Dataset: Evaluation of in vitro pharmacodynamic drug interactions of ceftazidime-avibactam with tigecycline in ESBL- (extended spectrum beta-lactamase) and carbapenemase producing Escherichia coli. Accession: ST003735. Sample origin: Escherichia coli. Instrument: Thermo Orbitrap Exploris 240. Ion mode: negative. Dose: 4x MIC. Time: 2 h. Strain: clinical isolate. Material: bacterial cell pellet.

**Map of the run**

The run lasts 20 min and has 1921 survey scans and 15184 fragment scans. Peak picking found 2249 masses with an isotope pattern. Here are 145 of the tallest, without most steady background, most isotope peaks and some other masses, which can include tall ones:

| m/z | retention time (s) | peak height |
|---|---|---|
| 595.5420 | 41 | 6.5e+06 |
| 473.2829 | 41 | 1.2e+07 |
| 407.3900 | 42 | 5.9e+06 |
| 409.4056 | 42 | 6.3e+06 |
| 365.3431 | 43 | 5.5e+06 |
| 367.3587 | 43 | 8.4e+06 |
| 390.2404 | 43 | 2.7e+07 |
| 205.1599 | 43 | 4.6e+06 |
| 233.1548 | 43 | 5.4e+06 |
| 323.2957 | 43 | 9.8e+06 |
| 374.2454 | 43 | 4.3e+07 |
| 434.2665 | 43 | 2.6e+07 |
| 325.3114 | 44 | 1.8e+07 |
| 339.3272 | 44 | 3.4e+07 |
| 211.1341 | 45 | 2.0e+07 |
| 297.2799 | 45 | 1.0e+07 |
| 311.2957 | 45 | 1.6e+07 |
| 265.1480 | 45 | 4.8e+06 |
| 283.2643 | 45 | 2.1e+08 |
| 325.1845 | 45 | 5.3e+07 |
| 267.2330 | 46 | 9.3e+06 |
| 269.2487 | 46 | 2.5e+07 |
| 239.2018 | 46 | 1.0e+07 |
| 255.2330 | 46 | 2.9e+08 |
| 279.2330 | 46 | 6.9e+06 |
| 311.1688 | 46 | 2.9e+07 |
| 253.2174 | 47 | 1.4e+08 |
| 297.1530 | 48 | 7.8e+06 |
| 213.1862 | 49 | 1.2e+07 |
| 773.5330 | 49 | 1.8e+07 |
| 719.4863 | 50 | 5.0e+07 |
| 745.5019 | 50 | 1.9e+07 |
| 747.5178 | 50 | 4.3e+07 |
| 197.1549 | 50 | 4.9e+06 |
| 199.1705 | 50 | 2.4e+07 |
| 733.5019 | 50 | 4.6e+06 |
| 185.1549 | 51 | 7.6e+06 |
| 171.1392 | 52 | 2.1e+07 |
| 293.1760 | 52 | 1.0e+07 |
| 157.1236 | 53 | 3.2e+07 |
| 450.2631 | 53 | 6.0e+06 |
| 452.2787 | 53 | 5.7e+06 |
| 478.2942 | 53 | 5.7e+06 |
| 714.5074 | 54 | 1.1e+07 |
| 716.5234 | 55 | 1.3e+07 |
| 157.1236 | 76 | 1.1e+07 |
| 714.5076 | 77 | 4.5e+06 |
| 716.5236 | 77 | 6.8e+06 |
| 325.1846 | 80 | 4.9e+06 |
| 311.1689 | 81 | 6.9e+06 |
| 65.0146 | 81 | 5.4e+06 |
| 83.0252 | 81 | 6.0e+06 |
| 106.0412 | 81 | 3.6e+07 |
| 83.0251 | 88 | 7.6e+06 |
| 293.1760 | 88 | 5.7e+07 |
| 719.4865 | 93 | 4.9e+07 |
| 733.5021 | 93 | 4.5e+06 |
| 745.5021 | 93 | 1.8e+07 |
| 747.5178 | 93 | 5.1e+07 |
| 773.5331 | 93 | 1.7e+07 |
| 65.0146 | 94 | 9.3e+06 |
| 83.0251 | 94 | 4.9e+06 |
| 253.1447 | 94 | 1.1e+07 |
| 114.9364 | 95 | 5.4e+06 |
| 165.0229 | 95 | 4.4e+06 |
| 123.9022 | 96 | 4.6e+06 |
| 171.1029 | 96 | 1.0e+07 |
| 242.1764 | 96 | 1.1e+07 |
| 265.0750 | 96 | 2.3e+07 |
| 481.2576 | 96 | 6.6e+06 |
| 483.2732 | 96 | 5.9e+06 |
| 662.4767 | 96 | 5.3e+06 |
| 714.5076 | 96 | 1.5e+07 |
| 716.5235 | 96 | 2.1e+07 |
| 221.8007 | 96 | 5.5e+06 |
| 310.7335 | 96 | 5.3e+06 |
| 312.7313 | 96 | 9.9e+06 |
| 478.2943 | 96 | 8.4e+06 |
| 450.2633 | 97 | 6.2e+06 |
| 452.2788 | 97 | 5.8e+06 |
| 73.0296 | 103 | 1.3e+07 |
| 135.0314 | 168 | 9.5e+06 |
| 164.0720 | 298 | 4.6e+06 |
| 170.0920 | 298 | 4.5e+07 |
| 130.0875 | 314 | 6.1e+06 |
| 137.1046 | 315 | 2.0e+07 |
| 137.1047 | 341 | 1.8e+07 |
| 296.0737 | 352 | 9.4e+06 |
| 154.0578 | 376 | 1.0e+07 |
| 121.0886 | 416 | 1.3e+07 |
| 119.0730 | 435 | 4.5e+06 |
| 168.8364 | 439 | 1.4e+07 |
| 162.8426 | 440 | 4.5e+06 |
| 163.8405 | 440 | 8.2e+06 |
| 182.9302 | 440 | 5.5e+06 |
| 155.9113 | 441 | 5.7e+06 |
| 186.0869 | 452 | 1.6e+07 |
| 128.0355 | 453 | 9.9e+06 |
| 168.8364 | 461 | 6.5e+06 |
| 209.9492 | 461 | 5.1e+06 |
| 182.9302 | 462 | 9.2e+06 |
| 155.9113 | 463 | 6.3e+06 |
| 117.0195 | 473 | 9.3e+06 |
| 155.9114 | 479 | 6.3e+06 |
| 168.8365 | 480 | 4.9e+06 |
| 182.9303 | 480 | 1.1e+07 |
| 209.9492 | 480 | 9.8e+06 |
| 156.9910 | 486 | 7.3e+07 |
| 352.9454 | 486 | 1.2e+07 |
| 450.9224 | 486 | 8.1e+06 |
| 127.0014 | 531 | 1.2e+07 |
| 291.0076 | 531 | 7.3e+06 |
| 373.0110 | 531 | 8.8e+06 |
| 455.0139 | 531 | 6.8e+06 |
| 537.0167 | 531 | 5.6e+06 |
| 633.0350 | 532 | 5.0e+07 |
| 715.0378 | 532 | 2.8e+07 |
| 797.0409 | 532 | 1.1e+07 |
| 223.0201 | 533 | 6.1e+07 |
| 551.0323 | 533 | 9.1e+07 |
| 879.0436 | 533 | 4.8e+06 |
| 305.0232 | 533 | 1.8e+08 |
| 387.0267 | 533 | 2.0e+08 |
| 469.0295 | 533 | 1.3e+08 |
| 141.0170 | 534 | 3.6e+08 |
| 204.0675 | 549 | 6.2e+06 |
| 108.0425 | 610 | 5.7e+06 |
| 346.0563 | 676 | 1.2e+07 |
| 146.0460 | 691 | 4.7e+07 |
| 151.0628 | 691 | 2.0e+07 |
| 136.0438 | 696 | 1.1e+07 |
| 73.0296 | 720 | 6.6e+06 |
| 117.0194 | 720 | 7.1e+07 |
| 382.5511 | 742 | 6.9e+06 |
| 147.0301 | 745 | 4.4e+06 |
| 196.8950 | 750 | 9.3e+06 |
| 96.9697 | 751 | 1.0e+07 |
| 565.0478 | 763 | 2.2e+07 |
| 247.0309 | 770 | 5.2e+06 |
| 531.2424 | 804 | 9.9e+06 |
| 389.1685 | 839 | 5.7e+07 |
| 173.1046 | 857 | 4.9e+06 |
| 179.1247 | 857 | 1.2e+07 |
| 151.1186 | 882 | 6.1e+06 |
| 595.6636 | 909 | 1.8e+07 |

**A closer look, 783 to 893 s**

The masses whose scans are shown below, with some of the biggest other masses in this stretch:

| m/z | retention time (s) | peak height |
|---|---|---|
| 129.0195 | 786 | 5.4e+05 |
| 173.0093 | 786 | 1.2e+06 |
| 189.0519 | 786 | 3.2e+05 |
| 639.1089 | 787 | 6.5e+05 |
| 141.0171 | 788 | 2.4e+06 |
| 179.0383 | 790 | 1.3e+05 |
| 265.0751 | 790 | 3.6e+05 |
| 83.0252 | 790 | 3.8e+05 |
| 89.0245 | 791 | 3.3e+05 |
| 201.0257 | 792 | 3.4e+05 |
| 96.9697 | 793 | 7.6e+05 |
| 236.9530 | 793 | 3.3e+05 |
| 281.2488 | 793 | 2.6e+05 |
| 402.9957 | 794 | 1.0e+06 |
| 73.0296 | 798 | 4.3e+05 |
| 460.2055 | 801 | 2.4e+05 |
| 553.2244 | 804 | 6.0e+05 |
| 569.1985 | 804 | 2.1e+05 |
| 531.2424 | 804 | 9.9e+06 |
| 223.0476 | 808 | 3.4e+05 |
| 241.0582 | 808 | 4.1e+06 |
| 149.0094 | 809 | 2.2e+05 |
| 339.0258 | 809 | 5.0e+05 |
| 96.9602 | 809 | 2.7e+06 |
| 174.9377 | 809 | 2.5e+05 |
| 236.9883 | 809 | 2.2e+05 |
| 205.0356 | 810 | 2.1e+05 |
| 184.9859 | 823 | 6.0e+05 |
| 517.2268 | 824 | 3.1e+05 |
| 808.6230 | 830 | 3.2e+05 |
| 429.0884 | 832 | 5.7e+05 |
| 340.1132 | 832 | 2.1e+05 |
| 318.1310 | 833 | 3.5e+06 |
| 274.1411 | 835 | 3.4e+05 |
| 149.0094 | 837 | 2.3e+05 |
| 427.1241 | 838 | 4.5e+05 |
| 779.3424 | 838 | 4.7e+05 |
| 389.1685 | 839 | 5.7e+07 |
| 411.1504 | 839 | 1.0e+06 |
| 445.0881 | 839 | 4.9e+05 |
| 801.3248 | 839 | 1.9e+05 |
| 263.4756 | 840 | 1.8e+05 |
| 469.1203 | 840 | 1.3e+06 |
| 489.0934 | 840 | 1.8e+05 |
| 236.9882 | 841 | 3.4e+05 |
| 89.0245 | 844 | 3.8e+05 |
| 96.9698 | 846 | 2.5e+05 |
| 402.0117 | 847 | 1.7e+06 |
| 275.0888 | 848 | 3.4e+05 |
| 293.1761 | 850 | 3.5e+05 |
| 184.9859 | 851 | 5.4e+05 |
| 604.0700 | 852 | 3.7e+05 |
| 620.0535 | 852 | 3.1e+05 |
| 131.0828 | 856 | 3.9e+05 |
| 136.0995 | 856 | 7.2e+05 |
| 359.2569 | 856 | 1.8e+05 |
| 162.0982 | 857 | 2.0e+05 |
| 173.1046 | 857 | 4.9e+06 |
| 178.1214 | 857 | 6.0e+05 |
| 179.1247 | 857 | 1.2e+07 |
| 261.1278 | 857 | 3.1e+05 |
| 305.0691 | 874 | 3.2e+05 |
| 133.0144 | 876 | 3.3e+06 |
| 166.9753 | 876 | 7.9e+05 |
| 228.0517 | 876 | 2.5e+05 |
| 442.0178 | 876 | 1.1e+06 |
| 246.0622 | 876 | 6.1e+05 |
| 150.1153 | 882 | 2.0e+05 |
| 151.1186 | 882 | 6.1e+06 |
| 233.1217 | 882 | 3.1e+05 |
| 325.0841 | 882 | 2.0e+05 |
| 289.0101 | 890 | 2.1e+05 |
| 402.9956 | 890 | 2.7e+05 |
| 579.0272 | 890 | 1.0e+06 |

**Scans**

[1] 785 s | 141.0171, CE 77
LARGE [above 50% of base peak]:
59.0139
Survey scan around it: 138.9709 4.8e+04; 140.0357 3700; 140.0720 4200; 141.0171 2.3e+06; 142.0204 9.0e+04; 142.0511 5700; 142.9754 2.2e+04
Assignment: Ion formula probably C4H6NaO4-. This ion alone may not settle the call.
Annotated peaks:
59.0139 C2H3O2-

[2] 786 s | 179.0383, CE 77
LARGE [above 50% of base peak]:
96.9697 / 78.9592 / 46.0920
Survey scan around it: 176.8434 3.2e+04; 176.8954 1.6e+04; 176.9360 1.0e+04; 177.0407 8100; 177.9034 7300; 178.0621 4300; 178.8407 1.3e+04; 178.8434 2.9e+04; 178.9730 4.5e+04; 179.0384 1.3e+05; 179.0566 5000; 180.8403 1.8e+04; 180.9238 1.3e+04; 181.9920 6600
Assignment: Likely inorganic or metal-containing ion. A better scan would help confirm this.

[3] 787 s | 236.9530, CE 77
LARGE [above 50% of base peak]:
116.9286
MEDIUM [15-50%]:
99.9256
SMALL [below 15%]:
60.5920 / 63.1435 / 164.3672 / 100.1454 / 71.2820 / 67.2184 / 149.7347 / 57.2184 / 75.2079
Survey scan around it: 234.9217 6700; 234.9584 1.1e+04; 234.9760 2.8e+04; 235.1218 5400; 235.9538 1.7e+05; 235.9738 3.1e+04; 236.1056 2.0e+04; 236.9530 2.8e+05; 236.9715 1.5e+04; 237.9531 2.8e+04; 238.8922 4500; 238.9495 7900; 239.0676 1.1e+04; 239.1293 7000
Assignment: Likely inorganic or metal-containing ion. A better scan would help confirm this.

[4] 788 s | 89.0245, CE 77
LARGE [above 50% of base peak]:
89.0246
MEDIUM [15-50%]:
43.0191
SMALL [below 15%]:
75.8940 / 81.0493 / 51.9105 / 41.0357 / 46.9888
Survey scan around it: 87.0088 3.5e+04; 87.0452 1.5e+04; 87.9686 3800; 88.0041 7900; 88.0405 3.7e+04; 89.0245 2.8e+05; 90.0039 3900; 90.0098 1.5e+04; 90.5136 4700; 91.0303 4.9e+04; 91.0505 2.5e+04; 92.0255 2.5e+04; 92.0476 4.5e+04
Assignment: The ion is C3H5O3-.

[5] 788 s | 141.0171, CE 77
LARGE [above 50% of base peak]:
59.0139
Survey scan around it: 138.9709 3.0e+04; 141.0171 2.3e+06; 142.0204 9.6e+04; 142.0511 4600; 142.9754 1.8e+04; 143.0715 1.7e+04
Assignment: Ion formula probably C4H6NaO4-. This ion alone may not settle the call.
Annotated peaks:
59.0139 C2H3O2-

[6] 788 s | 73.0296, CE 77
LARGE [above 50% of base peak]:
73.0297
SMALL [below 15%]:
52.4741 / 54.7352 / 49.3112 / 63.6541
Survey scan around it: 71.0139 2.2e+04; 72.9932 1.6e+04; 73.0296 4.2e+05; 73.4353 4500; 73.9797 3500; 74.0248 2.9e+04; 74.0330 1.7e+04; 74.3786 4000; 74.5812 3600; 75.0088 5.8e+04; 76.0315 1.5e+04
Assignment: The ion is C3H5O2-. A better scan would help confirm this.

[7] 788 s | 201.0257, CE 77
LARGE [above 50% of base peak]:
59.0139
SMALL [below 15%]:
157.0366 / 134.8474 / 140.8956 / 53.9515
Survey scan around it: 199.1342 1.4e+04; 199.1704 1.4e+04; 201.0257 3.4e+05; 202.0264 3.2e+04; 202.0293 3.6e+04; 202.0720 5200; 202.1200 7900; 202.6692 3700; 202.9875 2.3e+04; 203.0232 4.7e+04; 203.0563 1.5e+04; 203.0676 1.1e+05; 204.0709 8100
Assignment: Candidate ion formulas, none certain: C5H13O4S2- 0.09.

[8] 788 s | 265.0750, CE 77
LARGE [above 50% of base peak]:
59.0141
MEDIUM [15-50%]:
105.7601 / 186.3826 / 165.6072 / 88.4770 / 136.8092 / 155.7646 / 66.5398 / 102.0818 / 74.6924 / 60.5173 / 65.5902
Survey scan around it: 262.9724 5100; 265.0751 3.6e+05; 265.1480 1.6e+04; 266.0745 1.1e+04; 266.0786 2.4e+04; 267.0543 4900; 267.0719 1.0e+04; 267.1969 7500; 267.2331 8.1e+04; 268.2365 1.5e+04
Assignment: Ion formula probably C10H17O6S-. A better scan would help confirm this. Much of the strong signal is not assigned to this ion.

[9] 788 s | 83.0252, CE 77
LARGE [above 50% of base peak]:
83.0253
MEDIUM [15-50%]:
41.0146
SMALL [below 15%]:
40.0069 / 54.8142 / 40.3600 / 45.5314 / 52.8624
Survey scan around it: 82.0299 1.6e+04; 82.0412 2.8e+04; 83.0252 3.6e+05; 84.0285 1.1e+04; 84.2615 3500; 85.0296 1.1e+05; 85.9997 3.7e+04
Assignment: Likely formula C3H4N2O ([M-H]-, ion C3H3N2O-).
Ranked candidates for C3H4N2O [M-H]-:
N-cyanoacetamide, CC(=O)NC#N: 45%
something else: 55%

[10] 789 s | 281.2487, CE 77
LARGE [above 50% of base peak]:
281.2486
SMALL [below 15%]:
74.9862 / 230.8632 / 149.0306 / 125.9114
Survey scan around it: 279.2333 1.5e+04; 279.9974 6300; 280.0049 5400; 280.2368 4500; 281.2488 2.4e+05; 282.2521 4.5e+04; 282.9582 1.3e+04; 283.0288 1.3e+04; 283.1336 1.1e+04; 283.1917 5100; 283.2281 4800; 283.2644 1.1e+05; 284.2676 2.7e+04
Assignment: The ion is C18H33O2-.

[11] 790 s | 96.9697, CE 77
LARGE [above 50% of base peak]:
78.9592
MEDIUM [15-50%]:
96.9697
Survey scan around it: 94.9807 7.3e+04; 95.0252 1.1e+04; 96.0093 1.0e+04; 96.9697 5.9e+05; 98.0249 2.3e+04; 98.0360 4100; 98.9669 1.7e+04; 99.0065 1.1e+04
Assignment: The ion is CH2ClO3-. A better scan would help confirm this.
Ranked candidates for CH3ClO3 [M-H]-:
chloromethanetriol, OC(O)(O)Cl: 22%
something else: 78%
Annotated peaks:
96.9697 precursor
78.9592 CClO2-

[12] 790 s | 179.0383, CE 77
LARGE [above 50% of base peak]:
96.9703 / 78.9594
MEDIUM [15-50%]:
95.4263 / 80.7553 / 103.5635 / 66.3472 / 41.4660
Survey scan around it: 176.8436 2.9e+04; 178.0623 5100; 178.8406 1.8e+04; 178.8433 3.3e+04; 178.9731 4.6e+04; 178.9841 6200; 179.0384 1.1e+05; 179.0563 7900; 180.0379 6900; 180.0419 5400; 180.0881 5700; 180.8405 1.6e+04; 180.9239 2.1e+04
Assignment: Ion formula probably C6H11O4S-. A better scan would help confirm this. Much of the strong signal is not assigned to this ion. The spectrum may be mixed.

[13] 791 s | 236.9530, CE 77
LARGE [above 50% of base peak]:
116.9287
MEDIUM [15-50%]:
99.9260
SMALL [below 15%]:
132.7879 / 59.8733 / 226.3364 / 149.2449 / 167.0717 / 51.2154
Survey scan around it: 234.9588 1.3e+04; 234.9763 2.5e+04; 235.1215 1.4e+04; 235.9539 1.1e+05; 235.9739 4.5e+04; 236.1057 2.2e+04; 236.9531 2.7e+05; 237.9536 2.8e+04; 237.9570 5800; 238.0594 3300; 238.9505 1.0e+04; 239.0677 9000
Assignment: Likely inorganic or metal-containing ion. A better scan would help confirm this.

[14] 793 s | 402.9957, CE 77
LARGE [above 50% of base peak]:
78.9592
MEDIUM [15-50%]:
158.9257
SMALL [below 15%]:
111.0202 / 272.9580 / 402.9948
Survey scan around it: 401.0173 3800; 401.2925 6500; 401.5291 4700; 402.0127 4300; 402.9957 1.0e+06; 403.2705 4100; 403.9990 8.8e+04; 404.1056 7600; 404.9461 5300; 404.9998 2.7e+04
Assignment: Neutral formula C9H14N2O12P2 ([M-H]-); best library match Uridine 5'-diphosphate, SMILES OC1C(O)C(COP(=O)(O)OP(=O)(O)O)OC1n1ccc(=O)[nH]c1=O. A positional isomer or stereoisomer could give the same spectrum. Belongs to Nucleosides, nucleotides, and analogues / Pyrimidine nucleotides.
Annotated peaks:
402.9948 precursor
272.9580 C5H7O9P2-
111.0202 C4H3N2O2- (piece *n1ccc(=O)[nH]c1=O)
78.9592 O3P- metaphosphate

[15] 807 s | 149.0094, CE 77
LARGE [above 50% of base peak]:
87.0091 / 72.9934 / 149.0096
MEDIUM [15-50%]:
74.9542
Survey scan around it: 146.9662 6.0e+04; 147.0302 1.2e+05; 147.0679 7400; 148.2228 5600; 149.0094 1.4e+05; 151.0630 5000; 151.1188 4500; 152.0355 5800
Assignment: The ion is C4H5O6-.
Annotated peaks:
149.0096 precursor
87.0091 C3H3O3-
72.9934 C2HO3-

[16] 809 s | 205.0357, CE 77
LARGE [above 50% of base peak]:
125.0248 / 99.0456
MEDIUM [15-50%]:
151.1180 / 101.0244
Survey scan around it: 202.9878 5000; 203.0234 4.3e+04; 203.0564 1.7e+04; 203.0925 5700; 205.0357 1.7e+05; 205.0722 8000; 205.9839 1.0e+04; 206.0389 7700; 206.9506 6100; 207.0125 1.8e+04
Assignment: Likely formula C7H10O7 ([M-H]-, ion C7H9O7-). Class: Carboxylic acids and derivatives.
Ranked candidates for C7H10O7 [M-H]-:
3-(carboxymethyl)-3-hydroxypentanedioic acid, O=C(O)CC(O)(CC(=O)O)CC(=O)O: 29%
Homocitric acid, O=C(O)CCC(O)(CC(=O)O)C(=O)O: 26%
something else: 45%
Annotated peaks:
125.0248 C6H5O3-
101.0244 C4H5O3-
99.0456 C5H7O2-

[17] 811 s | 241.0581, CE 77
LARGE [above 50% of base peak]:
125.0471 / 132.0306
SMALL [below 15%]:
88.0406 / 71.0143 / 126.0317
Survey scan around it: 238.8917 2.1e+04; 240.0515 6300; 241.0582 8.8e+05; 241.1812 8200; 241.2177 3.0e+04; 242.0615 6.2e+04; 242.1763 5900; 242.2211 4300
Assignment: Likely formula C8H10N4O5 ([M-H]-, ion C8H9N4O5-). Class: Carboxylic acids and derivatives.
Ranked candidates for C8H10N4O5 [M-H]-:
2-[[2-(1,2,4-triazol-1-yl)acetyl]amino]butanedioic acid, O=C(O)CC(NC(=O)Cn1cncn1)C(=O)O: 38%
2-[[2-(triazol-1-yl)acetyl]amino]butanedioic acid, O=C(O)CC(NC(=O)Cn1ccnn1)C(=O)O: 4%
something else: 58%
Annotated peaks:
132.0306 C4H6NO4-
126.0317 C4H4N3O2-
125.0471 C4H5N4O-
88.0406 C3H6NO2-
71.0143 C3H3O2-

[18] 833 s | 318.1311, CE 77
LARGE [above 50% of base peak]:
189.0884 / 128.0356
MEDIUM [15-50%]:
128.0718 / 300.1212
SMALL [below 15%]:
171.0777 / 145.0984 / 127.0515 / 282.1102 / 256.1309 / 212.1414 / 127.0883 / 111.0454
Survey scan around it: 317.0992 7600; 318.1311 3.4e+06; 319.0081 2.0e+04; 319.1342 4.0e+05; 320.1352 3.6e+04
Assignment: The ion is C12H20N3O7-. Class: Carboxylic acids and derivatives.
Annotated peaks:
300.1212 C12H18N3O6-
282.1102 C12H16N3O5-
256.1309 C11H18N3O4-
212.1414 C10H18N3O2-
189.0884 C7H13N2O4-
171.0777 C7H11N2O3-
145.0984 C6H13N2O2-
128.0718 C6H10NO2-
128.0356 C5H6NO3-
127.0883 C6H11N2O-
127.0515 C5H7N2O2-
111.0454 C6H7O2-

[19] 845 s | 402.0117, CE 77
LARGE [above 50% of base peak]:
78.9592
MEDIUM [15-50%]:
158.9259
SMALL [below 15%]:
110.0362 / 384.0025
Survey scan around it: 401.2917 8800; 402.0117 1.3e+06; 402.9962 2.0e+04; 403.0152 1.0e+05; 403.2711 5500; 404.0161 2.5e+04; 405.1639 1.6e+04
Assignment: Putatively Cytidine 5'-diphosphate (C9H15N3O11P2, [M-H]-): N=c1ccn(C2OC(COP(=O)(O)OP(=O)(O)O)C(O)C2O)c(O)n1. Belongs to Nucleosides, nucleotides, and analogues / Pyrimidine nucleotides.
Annotated peaks:
110.0362 C4H4N3O- (piece *n1ccc(=N)nc1O)
78.9592 O3P- metaphosphate

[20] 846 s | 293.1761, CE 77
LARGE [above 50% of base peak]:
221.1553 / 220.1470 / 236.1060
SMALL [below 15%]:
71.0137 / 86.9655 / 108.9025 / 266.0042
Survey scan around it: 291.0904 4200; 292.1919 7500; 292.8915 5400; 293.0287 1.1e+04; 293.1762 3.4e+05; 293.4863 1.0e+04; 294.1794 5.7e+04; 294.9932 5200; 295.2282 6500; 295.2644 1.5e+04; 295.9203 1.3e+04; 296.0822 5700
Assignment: The ion is best explained as C17H25O4-.
Annotated peaks:
236.1060 C13H16O4-•
221.1553 C14H21O2-
220.1470 C14H20O2-•
71.0137 C3H3O2-

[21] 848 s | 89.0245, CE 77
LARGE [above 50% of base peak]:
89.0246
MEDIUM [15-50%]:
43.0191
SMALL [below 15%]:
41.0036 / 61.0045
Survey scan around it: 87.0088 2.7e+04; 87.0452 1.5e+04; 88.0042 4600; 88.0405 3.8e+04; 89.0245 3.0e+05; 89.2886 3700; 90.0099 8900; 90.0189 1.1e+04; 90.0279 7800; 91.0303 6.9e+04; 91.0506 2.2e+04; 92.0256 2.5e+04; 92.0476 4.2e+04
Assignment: The ion is C3H5O3-.
Annotated peaks:
89.0246 precursor
43.0191 C2H3O-
41.0036 C2HO-

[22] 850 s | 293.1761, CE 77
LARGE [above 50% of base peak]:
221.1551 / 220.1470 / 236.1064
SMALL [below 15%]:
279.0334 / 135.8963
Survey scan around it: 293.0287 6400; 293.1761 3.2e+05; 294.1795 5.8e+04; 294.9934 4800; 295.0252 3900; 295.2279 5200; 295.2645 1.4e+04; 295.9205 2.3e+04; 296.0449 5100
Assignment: The ion is C17H25O4-. Class: Prenol lipids.
Annotated peaks:
236.1064 C13H16O4-•
221.1551 C14H21O2-
220.1470 C14H20O2-•

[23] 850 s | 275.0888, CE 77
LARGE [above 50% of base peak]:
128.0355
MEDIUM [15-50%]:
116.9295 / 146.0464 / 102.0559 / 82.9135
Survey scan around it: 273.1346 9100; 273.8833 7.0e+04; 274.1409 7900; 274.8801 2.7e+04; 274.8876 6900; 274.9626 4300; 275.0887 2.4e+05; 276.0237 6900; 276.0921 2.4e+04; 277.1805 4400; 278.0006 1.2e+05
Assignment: The ion is C10H15N2O7-. Class: Carboxylic acids and derivatives.
Annotated peaks:
146.0464 C5H8NO4-
128.0355 C5H6NO3-
102.0559 C4H8NO2-

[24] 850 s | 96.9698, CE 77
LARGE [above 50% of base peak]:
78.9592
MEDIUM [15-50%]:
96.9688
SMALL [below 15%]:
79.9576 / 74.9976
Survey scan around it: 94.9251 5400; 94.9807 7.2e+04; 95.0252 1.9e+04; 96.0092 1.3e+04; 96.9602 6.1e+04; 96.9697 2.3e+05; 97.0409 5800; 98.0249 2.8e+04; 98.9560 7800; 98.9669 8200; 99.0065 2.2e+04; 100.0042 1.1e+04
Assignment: The ion is H2O4P-. May be an in-source fragment.
Annotated peaks:
96.9688 precursor
78.9592 O3P-

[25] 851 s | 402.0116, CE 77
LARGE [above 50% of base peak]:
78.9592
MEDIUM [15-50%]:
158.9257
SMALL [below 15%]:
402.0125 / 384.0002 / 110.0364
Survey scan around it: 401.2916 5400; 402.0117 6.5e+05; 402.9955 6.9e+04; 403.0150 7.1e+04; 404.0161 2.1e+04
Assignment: C9H15N3O11P2, seen as [M-H]-; assigned to Cytidine 5'-diphosphate, N=c1ccn(C2OC(COP(=O)(O)OP(=O)(O)O)C(O)C2O)c(O)n1. Class: Pyrimidine nucleotides.
Ranked candidates for C9H15N3O11P2 [M-H]-:
Cytidine 5'-diphosphate, N=c1ccn(C2OC(COP(=O)(O)OP(=O)(O)O)C(O)C2O)c(O)n1: 90%
something else: 10%
Annotated peaks:
402.0125 precursor
384.0002 C9H12N3O10P2-
110.0364 C4H4N3O- (piece *n1ccc(=N)nc1O)
78.9592 O3P- metaphosphate

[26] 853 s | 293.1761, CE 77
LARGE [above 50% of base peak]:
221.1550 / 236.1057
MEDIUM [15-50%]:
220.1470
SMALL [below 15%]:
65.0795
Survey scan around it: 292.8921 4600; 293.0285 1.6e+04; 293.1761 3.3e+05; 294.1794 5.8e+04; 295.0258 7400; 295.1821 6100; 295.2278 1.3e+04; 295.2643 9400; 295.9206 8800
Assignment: Likely formula C17H26O4 ([M-H]-, ion C17H25O4-).
Ranked candidates for C17H26O4 [M-H]-:
CC(C)(C)C1=CC(O)(CCC(=O)O)C=C(C(C)(C)C)C1=O: 36%
CCOC(=O)C1=CC(O)(C(C)(C)C)C(=O)C(C(C)(C)C)=C1: 4%
(3,5-ditert-butyl-4-hydroxyphenyl) 3-hydroxypropanoate, CC(C)(C)c1cc(OC(=O)CCO)cc(C(C)(C)C)c1O: 4%
something else: 56%
Annotated peaks:
236.1057 C13H16O4-•
221.1550 C14H21O2-
220.1470 C14H20O2-•

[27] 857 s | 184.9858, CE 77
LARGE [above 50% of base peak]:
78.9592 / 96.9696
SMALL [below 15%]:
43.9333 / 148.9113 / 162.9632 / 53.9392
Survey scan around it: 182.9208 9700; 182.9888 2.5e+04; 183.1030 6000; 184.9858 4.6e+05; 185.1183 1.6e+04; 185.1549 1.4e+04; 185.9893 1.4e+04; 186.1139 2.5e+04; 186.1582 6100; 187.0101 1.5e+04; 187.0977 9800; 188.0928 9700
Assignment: Likely formula C3H7O7P ([M-H]-, ion C3H6O7P-).
Annotated peaks:
96.9696 H2O4P-
78.9592 O3P-

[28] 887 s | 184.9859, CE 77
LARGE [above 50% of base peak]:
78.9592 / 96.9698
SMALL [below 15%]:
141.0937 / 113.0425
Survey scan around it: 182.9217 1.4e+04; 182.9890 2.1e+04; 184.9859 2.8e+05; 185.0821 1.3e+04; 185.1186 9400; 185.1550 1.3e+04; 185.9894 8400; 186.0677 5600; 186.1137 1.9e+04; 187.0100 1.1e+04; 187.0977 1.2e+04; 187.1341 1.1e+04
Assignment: Likely inorganic or metal-containing ion.

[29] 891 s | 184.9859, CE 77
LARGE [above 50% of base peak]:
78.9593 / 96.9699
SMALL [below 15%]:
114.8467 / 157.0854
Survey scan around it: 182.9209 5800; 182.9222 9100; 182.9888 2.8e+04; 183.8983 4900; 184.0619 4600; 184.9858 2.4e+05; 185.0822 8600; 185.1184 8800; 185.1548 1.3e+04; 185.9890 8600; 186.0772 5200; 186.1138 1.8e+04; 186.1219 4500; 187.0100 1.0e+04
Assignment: Tentatively 3-phosphoglyceric acid, O=C(O)C(O)COP(=O)(O)O or a related isomer (C3H7O7P, [M-H]-).
Ranked candidates for C3H7O7P [M-H]-:
3-phosphoglyceric acid, O=C(O)C(O)COP(=O)(O)O: 41%
2-phosphoglyceric acid, O=C(O)C(CO)OP(=O)(O)O: 26%
something else: 33%
Annotated peaks:
96.9699 H2O4P-
78.9593 O3P-

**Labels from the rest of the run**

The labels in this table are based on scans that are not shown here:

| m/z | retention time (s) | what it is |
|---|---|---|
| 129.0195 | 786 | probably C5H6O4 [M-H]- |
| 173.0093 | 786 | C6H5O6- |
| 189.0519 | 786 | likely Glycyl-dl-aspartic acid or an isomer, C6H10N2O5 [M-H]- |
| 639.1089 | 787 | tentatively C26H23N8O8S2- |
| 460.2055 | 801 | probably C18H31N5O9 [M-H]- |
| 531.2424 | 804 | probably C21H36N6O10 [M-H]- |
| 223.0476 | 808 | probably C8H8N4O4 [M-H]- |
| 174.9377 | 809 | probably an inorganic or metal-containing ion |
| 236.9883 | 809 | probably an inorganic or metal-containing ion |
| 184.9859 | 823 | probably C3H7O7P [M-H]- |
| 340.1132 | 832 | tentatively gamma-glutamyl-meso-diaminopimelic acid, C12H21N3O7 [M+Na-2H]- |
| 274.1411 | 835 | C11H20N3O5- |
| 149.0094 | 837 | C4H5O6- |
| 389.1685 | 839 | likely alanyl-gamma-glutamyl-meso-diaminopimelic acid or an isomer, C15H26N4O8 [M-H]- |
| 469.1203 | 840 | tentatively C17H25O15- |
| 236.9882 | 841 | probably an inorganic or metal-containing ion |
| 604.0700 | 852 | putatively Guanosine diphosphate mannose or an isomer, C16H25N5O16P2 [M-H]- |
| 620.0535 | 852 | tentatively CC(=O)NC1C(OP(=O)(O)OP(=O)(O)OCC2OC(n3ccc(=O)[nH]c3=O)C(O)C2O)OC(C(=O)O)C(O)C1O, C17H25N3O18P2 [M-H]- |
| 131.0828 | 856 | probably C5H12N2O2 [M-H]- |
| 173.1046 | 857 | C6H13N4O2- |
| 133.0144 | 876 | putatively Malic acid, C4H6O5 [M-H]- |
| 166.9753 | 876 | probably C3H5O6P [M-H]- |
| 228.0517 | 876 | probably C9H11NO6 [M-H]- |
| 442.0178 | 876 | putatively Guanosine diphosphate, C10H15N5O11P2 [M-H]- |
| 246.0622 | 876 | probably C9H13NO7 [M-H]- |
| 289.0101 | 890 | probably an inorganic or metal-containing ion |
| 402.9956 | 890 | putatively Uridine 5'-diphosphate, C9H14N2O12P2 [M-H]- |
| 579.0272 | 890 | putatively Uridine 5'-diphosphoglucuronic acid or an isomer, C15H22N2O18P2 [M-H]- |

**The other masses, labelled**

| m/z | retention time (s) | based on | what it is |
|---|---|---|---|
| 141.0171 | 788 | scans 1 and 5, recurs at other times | tentatively C4H6NaO4- (perhaps background, or a peak's tail) |
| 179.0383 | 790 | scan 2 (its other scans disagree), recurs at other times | probably an inorganic or metal-containing ion (perhaps background, or a peak's tail) |
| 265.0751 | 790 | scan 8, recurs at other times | tentatively C10H17O6S- (the spectrum may be mixed) (perhaps background, or a peak's tail) |
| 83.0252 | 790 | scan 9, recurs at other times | probably C3H4N2O [M-H]- (perhaps background, or a peak's tail) |
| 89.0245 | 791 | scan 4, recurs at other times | probably C3H5O3- (perhaps background, or a peak's tail) |
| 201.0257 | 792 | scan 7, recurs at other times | unknown (perhaps background, or a peak's tail) |
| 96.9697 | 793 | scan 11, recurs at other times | probably CH2ClO3- (perhaps background, or a peak's tail) |
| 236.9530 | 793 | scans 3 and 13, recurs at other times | probably an inorganic or metal-containing ion (perhaps background, or a peak's tail) |
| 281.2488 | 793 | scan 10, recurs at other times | probably C18H33O2- (perhaps background, or a peak's tail) |
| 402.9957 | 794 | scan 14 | putatively Uridine 5'-diphosphate, C9H14N2O12P2 [M-H]- |
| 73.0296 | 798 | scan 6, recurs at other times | probably C3H5O2- (perhaps background, or a peak's tail) |
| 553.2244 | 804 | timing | probably [M+Na-2H]- of the molecule that gives 531.2424 (C21H36N6O10) |
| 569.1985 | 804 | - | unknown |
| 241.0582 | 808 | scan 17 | probably C8H10N4O5 [M-H]- |
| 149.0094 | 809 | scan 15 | C4H5O6- |
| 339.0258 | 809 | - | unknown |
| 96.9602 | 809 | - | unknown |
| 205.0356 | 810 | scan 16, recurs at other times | probably C7H10O7 [M-H]- (perhaps background, or a peak's tail) |
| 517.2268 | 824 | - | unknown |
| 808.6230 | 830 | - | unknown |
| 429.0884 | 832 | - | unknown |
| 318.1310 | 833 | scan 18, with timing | probably [M-H]- of the molecule that gives 340.1132 (tentatively gamma-glutamyl-meso-diaminopimelic acid) |
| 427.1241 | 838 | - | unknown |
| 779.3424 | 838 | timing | probably [2M-H]- of the molecule that gives 389.1685 (C15H26N4O8) |
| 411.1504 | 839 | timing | probably [M+Na-2H]- of the molecule that gives 389.1685 (C15H26N4O8) |
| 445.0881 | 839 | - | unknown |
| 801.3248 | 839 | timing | probably [2M+Na-2H]- of the molecule that gives 389.1685 (C15H26N4O8) |
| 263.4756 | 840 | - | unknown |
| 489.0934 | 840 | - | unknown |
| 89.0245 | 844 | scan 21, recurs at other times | C3H5O3- (perhaps background, or a peak's tail) |
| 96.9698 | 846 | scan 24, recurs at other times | probably H2O4P- (perhaps background, or a peak's tail) |
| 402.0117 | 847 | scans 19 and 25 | putatively Cytidine 5'-diphosphate, C9H15N3O11P2 [M-H]- |
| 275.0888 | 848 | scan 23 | C10H15N2O7- |
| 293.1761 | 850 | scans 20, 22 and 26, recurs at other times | probably C17H26O4 [M-H]- (perhaps background, or a peak's tail) |
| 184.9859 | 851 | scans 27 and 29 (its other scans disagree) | tentatively 3-phosphoglyceric acid or an isomer, C3H7O7P [M-H]- |
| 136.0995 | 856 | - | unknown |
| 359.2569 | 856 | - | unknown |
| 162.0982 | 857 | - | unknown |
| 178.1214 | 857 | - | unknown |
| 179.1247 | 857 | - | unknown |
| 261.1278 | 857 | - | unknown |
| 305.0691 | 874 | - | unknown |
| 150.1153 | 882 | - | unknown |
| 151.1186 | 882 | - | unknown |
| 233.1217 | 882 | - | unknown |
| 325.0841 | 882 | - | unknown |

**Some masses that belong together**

- At 804 s, 2 masses probably come from one molecule, C21H36N6O10: 531.2424 [M-H]- and 553.2244 [M+Na-2H]-.
- At 832 s, 2 masses probably come from one molecule, tentatively gamma-glutamyl-meso-diaminopimelic acid (C12H21N3O7): 340.1132 [M+Na-2H]- and 318.1310 [M-H]-.
- At 839 s, 4 masses probably come from one molecule, likely alanyl-gamma-glutamyl-meso-diaminopimelic acid or an isomer (C15H26N4O8): 389.1685 [M-H]-, 411.1504 [M+Na-2H]-, 779.3424 [2M-H]- and 801.3248 [2M+Na-2H]-.